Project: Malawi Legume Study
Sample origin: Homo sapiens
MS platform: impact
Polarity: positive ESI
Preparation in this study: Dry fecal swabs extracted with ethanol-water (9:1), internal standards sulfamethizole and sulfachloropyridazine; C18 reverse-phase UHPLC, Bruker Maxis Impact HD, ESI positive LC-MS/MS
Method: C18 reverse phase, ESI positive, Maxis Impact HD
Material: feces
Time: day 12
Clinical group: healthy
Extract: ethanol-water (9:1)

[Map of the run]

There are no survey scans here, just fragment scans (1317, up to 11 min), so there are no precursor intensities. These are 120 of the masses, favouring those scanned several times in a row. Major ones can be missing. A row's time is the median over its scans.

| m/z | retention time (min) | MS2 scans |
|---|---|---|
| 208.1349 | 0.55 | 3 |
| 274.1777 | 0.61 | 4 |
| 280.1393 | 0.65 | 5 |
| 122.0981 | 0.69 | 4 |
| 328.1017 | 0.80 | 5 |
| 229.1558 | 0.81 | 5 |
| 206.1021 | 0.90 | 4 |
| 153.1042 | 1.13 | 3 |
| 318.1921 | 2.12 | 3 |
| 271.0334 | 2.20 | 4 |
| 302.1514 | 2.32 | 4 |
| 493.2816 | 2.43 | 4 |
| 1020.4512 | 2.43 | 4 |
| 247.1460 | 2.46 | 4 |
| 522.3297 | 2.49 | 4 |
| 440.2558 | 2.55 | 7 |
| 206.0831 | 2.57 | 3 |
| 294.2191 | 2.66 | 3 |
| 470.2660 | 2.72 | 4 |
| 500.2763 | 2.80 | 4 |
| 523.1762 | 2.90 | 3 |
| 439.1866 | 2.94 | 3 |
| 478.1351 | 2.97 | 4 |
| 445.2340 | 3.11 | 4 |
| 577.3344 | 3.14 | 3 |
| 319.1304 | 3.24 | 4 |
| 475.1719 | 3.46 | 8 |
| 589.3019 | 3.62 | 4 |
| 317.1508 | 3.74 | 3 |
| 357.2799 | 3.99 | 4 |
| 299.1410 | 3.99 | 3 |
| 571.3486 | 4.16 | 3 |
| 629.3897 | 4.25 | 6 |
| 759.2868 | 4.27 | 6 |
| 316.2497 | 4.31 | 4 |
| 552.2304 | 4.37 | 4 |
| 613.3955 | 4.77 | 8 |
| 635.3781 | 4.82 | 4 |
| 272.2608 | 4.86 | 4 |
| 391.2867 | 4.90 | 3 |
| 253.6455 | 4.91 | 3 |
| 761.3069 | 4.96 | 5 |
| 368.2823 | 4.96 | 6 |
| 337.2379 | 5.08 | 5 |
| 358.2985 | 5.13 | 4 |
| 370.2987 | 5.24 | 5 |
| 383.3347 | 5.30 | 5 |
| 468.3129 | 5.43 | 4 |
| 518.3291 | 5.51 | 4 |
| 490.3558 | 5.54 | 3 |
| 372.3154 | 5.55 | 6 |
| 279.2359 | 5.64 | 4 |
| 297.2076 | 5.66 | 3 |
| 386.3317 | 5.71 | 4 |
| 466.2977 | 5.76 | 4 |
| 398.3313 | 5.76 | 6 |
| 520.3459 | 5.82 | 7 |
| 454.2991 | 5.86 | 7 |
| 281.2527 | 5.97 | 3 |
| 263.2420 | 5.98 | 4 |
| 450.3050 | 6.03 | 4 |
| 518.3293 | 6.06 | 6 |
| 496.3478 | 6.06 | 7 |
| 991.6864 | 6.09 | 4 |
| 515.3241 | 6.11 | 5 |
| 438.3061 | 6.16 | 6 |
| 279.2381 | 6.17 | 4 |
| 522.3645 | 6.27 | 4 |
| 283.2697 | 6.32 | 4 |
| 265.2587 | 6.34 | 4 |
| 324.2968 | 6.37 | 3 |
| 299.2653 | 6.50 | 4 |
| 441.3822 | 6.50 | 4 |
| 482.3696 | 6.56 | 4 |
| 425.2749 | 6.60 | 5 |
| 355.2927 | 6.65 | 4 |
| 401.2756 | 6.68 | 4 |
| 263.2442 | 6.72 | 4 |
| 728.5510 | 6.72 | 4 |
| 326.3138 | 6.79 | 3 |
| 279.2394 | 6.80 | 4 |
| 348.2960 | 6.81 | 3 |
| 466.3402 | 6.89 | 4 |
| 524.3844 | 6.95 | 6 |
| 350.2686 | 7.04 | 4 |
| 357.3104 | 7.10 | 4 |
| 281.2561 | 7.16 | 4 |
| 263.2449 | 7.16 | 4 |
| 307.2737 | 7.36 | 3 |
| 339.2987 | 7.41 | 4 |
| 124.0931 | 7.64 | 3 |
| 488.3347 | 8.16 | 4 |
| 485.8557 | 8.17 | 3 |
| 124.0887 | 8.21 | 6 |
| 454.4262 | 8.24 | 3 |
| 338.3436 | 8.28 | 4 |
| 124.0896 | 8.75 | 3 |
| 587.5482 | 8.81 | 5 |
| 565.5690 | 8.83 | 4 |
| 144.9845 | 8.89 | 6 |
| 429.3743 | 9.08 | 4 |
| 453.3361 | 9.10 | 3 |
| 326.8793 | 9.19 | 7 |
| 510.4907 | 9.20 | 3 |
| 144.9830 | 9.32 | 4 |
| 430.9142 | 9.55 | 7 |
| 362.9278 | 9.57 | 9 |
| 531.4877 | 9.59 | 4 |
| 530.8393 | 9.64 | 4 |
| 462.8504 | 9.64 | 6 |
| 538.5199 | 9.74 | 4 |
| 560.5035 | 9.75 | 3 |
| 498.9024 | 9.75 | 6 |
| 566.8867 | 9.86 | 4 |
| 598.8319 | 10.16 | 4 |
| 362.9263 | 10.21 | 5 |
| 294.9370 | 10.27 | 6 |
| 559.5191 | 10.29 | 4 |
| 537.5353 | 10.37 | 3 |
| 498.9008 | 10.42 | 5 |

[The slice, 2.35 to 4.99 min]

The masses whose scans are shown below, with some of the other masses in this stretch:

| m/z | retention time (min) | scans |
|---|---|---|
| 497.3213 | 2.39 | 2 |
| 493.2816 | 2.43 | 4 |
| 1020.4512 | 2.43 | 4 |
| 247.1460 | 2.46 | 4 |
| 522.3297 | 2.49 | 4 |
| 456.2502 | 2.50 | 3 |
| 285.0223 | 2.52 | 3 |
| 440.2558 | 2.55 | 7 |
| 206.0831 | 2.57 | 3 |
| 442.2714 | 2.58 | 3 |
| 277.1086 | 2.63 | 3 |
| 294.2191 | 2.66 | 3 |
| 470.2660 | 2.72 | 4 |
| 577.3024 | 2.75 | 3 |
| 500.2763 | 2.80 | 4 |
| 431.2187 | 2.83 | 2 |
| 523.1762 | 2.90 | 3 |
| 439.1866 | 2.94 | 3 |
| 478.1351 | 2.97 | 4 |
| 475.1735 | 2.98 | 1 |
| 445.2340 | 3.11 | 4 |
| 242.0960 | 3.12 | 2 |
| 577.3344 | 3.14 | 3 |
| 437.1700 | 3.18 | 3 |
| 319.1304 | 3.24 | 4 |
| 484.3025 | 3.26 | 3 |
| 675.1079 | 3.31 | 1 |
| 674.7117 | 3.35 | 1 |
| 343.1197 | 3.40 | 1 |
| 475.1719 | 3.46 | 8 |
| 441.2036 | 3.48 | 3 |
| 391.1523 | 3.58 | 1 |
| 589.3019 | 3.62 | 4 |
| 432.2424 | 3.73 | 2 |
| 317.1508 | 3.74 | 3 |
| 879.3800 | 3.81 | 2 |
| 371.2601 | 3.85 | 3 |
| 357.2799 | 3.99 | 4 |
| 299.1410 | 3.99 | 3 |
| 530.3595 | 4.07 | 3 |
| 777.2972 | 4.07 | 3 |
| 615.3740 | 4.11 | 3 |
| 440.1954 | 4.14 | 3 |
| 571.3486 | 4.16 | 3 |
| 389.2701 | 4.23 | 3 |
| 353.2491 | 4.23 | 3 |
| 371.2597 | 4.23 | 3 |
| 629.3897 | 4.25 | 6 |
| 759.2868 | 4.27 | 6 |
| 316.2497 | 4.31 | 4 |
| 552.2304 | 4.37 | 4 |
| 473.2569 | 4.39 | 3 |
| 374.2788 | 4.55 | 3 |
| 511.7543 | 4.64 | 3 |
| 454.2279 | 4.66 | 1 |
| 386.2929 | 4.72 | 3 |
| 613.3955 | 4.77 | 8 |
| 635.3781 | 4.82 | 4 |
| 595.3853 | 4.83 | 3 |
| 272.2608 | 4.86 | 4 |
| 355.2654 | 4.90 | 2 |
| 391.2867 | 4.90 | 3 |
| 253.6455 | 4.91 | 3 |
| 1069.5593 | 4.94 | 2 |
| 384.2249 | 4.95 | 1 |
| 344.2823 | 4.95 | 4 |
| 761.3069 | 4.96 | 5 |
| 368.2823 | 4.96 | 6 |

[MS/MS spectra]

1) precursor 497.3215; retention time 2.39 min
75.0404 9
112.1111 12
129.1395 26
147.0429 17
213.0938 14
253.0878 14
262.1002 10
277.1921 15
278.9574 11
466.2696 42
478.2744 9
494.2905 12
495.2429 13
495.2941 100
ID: By mass alone: 129.1395 C7H17N2+, 112.1111 C7H14N+. Formula: undetermined. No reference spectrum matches.

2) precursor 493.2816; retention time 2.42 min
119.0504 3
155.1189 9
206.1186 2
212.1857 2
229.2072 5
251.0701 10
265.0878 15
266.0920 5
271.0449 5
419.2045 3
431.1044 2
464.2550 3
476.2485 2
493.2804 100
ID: C28H37N4O4+; most likely C28H36N4O4 as [M+H]+. No structure assigned. Confidence 0.87.
Ranked candidates for C28H36N4O4 [M+H]+:
O=C1C2c3cc(ccc3OC2c2ccc(O)cc2)C2CC(O)=NCCCN1CCCCNCCCN2 27%
O=C1CC2NCCCNCCCCN(CCCN1)C(=O)C=Cc1ccc(O)c(c1)Oc1ccc2cc1 15%
O=C1CC2NCCCNCCCCN(CCCN1)C(=O)C1c3c(cccc32)OC1c1ccc(O)cc1 14%
other 44%
Assigned peaks:
119.0504 C8H7O+
155.1189 C8H15N2O+
206.1186 C12H16NO2+
251.0701 C16H11O3+
265.0878 C17H13O3+
271.0449 C12H7N4O4+
464.2550 C27H34N3O4+ loss of CH3N
493.2804 C28H37N4O4+ precursor

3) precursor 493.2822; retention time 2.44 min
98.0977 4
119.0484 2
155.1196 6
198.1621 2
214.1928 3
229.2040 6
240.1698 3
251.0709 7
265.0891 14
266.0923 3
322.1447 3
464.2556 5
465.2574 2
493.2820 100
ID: C28H37N4O4+; most likely C28H36N4O4 as [M+H]+. No structure assigned. Confidence 0.90.
Ranked candidates for C28H36N4O4 [M+H]+:
O=C1C2c3cc(ccc3OC2c2ccc(O)cc2)C2CC(O)=NCCCN1CCCCNCCCN2 27%
O=C1CC2NCCCNCCCCN(CCCN1)C(=O)C=Cc1ccc(O)c(c1)Oc1ccc2cc1 15%
O=C1CC2NCCCNCCCCN(CCCN1)C(=O)C1c3c(cccc32)OC1c1ccc(O)cc1 14%
other 44%
Assigned peaks:
98.0977 C6H12N+
119.0484 C8H7O+
240.1698 C12H22N3O2+
251.0709 C16H11O3+
322.1447 C20H20NO3+ loss of C8H17N3O
464.2556 C27H34N3O4+ loss of CH3N
493.2820 C28H37N4O4+ precursor

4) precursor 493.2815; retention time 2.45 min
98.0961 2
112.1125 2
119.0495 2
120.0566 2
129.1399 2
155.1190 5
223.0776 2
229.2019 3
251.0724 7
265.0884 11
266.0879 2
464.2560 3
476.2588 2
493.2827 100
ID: C28H37N4O4+; most likely C28H36N4O4 as [M+H]+. No structure assigned. Confidence 0.91.
Ranked candidates for C28H36N4O4 [M+H]+:
O=C1C2c3cc(ccc3OC2c2ccc(O)cc2)C2CC(O)=NCCCN1CCCCNCCCN2 27%
O=C1CC2NCCCNCCCCN(CCCN1)C(=O)C=Cc1ccc(O)c(c1)Oc1ccc2cc1 15%
O=C1CC2NCCCNCCCCN(CCCN1)C(=O)C1c3c(cccc32)OC1c1ccc(O)cc1 14%
other 44%
Assigned peaks:
98.0961 C6H12N+
112.1125 C7H14N+
119.0495 C8H7O+
120.0566 C6H6N3+
129.1399 C7H17N2+
155.1190 C8H15N2O+
229.2019 C11H25N4O+
464.2560 C27H34N3O4+ loss of CH3N
493.2827 C28H37N4O4+ precursor

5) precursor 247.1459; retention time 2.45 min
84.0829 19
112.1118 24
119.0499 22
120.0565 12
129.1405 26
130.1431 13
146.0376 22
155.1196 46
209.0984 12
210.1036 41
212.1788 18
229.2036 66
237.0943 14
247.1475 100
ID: By mass alone: 112.1118 C7H14N+. Formula: undetermined. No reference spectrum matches.

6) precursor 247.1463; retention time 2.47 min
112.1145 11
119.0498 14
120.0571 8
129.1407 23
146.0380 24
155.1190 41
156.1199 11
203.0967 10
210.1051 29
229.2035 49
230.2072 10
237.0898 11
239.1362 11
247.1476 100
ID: By mass alone: 155.1190 C8H15N2O+. Formula: undetermined. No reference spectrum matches.

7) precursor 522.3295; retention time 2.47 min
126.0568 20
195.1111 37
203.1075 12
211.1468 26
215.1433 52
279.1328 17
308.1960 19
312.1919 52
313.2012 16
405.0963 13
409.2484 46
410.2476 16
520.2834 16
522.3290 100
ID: Ion formula probably C26H44N5O6+. Confidence 0.52.
Assigned peaks:
203.1075 C13H15O2+
211.1468 C16H19+
215.1433 C15H19O+
308.1960 C16H26N3O3+
312.1919 C15H26N3O4+
409.2484 C25H33N2O3+
522.3290 C26H44N5O6+ precursor

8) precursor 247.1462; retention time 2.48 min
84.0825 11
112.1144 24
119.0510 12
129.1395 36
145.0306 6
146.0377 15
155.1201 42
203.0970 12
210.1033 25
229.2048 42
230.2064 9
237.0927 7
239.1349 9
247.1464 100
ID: Ion formula probably C14H19N2O2+. This scan alone may not settle the call. Some main peaks are unassigned, so the spectrum may be mixed.

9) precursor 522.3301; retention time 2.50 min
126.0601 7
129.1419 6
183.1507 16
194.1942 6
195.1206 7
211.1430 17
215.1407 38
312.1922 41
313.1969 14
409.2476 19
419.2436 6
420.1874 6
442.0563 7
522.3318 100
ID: C26H44N5O6+; most likely C26H43N5O6 as [M+H]+. No structure assigned. This scan alone may not settle the call. Confidence 0.92.
Ranked candidates for C26H43N5O6 [M+H]+:
CCC(C)C(N)C(=O)N1CCCC1C(=O)N1CCCC1C(=O)N1CCCC1C(=O)NC(C(=O)O)C(C)C (in silico) 8%
CC(C)CC(N)C(=O)N1CCCC1C(=O)N1CCCC1C(=O)N1CCCC1C(=O)NC(C(=O)O)C(C)C (in silico) 7%
other 85%
Assigned peaks:
183.1507 C10H19N2O+
215.1407 C10H19N2O3+
312.1922 C15H26N3O4+
522.3318 C26H44N5O6+ precursor

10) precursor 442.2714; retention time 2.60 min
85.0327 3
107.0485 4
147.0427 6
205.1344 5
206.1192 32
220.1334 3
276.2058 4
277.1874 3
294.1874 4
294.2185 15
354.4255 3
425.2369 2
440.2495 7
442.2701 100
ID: Ion formula probably C25H36N3O4+. This scan alone may not settle the call. Confidence 0.79.
Assigned peaks:
107.0485 C7H7O+
205.1344 C12H17N2O+
206.1192 C12H16NO2+
220.1334 C13H18NO2+
276.2058 C16H26N3O+ loss of C9H10O3
294.1874 C20H24NO+ loss of C5H12N2O3
294.2185 C16H28N3O2+ loss of C9H8O2
442.2701 C25H36N3O4+ precursor

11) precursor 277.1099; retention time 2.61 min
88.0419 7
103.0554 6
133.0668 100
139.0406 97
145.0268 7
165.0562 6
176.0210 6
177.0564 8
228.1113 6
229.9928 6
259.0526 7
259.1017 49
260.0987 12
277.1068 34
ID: By mass alone: 103.0554 C8H7+. Formula: undetermined. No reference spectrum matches.

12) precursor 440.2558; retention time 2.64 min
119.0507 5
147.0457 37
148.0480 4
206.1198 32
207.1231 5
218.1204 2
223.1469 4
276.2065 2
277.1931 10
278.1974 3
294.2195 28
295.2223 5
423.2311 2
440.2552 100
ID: C25H34N3O4+; most likely C25H33N3O4 as [M+H]+. No structure assigned.

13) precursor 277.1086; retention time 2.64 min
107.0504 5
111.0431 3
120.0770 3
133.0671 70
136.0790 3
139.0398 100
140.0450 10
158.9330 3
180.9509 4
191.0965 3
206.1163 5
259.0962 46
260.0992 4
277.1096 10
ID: C15H17O5+; most likely C15H16O5 as [M+H]+. No structure assigned. This scan alone may not settle the call. Confidence 0.76.
Assigned peaks:
107.0504 C7H7O+ loss of C8H10O4
139.0398 C7H7O3+ loss of C8H10O2
259.0962 C15H15O4+ loss of H2O
277.1096 C15H17O5+ precursor

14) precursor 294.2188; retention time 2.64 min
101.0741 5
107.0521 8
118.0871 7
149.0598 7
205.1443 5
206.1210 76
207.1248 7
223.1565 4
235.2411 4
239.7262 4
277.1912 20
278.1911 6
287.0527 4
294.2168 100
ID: Ion formula probably C16H28N3O2+. This scan alone may not settle the call.

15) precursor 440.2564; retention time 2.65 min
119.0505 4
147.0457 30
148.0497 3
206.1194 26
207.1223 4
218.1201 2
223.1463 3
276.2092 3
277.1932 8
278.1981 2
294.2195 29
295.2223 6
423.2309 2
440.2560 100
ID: C25H34N3O4+; most likely C25H33N3O4 as [M+H]+. No structure assigned.

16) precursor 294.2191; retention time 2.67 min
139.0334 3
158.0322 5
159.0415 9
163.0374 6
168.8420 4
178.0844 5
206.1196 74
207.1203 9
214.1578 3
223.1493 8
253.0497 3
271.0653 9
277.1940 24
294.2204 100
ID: Ion formula probably C16H28N3O2+. This scan alone may not settle the call.

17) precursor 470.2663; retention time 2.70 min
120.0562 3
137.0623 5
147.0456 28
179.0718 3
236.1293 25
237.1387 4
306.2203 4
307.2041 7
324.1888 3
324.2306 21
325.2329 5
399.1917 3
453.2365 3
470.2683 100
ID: C26H36N3O5+; most likely C26H35N3O5 as [M+H]+. No structure assigned. Confidence 0.91.
Assigned peaks:
120.0562 C6H6N3+
179.0718 C10H11O3+
236.1293 C13H18NO3+
237.1387 C16H17N2+
306.2203 C22H28N+ loss of C4H8N2O5
399.1917 C22H27N2O5+ loss of C4H9N
453.2365 C26H33N2O5+ loss of NH3
470.2683 C26H36N3O5+ precursor

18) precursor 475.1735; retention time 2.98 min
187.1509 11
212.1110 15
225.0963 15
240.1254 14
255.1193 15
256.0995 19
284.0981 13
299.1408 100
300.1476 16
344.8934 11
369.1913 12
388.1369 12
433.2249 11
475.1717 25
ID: Precursor loses C6H8O6 to 299.1408. Formula: undetermined. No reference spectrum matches.

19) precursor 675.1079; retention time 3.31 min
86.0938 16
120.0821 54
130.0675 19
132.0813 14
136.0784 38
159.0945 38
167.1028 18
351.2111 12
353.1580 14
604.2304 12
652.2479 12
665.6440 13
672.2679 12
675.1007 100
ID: By mass alone: 132.0813 C9H10N+, 120.0821 C8H10N+. Formula: undetermined. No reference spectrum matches.

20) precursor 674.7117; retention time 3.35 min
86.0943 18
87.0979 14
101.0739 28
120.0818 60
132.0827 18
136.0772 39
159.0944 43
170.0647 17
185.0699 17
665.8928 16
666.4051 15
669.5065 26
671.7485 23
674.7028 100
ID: By mass alone: 120.0818 C8H10N+. Formula: undetermined. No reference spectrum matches.

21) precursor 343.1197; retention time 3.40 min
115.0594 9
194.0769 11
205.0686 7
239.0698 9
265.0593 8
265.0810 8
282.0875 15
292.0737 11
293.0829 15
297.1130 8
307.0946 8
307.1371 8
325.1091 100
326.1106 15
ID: Ion formula probably C19H19O6+. Confidence 0.80.
Assigned peaks:
239.0698 C15H11O3+ loss of C4H8O3
293.0829 C18H13O4+
297.1130 C18H17O4+ loss of CH2O2
307.0946 C19H15O4+ loss of 2 H2O
325.1091 C19H17O5+ loss of H2O

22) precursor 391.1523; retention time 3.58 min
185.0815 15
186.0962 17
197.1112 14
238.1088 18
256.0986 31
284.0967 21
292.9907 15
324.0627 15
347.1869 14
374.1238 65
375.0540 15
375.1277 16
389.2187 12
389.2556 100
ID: Ion formula probably C20H19N6O3+. Some main peaks are unassigned, so the spectrum may be mixed.

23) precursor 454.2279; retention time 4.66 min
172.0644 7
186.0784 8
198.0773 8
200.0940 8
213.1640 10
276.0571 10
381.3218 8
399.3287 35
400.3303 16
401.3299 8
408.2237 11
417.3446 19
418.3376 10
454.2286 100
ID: Precursor loses CH2O2 to 408.2237. Formula: undetermined. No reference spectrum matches.

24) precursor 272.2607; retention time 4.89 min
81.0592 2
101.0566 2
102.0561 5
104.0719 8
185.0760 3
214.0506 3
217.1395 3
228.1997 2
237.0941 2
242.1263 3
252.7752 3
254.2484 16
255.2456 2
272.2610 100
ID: C16H34NO2+; most likely C16H33NO2 as [M+H]+. No structure assigned. This scan alone may not settle the call. Confidence 0.71.
Assigned peaks:
102.0561 C4H8NO2+ loss of C12H26
104.0719 C4H10NO2+ loss of C12H24
254.2484 C16H32NO+ loss of H2O
272.2610 C16H34NO2+ precursor

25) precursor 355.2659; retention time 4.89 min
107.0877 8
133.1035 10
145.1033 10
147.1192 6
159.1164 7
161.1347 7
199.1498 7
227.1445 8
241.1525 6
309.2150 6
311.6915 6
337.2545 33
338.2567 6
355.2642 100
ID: Ion formula probably C24H35O2+. This scan alone may not settle the call.

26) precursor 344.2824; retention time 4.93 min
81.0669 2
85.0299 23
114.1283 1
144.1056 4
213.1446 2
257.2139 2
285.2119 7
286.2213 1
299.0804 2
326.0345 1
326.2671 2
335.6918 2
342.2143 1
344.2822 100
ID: Ion formula probably C19H38NO4+.

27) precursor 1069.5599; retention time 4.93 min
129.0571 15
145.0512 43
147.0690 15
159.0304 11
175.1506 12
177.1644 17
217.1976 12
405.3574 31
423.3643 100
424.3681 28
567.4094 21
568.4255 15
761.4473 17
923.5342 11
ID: [M+H]+ of C54H84O21; a weak lead is Soyasaponin bg, CC1=C(O)C(=O)CC(OC2CC(C)(C)CC3C4=CCC5C6(C)CCC(OC7OC(C(=O)O)C(O)C(O)C7OC7OC(CO)C(O)C(O)C7OC7OC(C)C(O)C(O)C7O)C(C)(CO)C6CCC5(C)C4(C)CCC23C)O1 or something close to it. Confidence 0.68.
Assigned peaks:
177.1644 C13H21+
405.3574 C23H49O5+
423.3643 C30H47O+
923.5342 C49H79O16+ loss of C5H6O5

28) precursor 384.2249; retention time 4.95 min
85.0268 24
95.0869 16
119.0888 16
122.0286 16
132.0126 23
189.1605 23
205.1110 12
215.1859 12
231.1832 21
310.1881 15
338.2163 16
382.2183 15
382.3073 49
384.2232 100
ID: By mass alone: 95.0869 C7H11+. Formula: undetermined. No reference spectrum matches.

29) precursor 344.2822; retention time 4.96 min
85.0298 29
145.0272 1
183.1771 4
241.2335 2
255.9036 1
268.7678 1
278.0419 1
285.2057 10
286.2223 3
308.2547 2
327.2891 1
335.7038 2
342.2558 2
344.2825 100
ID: Ion formula probably C19H38NO4+.

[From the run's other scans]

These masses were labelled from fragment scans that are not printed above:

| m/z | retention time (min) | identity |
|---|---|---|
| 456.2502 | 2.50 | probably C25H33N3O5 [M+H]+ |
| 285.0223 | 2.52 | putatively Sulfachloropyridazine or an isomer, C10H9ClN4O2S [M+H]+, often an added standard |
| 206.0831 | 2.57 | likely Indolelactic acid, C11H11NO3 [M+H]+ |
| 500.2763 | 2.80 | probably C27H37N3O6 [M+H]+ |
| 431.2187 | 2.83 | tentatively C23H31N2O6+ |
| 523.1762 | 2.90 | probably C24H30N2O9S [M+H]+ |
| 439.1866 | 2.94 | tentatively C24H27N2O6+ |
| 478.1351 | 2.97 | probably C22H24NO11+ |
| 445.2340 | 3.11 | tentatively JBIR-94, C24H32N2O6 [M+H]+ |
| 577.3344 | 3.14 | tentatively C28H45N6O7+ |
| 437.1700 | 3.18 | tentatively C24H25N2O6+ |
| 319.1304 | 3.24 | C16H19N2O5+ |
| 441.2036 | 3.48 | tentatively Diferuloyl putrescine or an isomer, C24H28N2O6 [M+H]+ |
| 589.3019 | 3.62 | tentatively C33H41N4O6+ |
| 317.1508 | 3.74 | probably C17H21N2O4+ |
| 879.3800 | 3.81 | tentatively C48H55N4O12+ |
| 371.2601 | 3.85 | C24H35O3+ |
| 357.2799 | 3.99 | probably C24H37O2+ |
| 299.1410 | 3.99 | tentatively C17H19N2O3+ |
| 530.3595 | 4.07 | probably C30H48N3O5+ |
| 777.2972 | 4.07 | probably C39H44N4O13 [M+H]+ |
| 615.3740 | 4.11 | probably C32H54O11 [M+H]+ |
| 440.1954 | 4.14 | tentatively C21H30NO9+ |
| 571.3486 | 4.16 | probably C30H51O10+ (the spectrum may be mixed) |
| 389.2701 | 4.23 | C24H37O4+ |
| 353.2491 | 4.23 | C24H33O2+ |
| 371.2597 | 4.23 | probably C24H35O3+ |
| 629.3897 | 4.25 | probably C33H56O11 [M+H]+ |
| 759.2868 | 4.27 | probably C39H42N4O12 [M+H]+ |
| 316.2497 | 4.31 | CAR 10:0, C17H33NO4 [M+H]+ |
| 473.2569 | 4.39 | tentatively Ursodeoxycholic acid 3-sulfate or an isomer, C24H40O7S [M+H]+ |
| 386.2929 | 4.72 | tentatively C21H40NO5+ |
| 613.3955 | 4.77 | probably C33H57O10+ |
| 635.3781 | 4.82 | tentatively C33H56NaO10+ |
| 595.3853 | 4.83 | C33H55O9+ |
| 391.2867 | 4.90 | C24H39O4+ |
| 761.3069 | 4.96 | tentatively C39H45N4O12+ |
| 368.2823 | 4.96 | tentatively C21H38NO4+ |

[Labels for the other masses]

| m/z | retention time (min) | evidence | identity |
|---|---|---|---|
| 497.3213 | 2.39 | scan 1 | unlabelled |
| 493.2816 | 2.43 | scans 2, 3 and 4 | probably C28H36N4O4 [M+H]+ |
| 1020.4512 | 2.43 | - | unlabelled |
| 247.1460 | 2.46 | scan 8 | tentatively C14H19N2O2+ (the spectrum may be mixed) |
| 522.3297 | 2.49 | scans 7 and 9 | probably C26H43N5O6 [M+H]+ |
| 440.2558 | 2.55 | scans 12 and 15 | probably C25H33N3O4 [M+H]+ |
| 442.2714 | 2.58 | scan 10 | tentatively C25H36N3O4+ |
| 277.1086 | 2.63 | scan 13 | probably C15H16O5 [M+H]+ |
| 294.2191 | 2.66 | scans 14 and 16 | tentatively C16H28N3O2+ |
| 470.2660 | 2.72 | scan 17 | probably C26H35N3O5 [M+H]+ |
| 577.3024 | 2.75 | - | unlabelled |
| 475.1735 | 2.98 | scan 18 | unlabelled |
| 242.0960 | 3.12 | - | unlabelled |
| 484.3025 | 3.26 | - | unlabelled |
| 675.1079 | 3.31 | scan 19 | unlabelled |
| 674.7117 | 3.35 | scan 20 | unlabelled |
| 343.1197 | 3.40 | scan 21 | tentatively C19H19O6+ |
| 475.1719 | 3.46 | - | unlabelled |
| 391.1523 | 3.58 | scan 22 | tentatively C20H19N6O3+ (the spectrum may be mixed) |
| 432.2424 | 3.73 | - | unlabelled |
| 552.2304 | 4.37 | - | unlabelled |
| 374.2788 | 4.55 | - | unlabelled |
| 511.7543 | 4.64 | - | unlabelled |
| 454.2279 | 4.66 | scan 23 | unlabelled |
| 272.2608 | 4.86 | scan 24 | probably C16H33NO2 [M+H]+ |
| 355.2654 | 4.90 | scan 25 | tentatively C24H35O2+ |
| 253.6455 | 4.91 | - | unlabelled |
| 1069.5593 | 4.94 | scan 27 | tentatively Soyasaponin bg or an isomer, C54H84O21 [M+H]+ |
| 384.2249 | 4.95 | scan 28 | unlabelled |
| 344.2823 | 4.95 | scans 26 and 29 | tentatively C19H38NO4+ |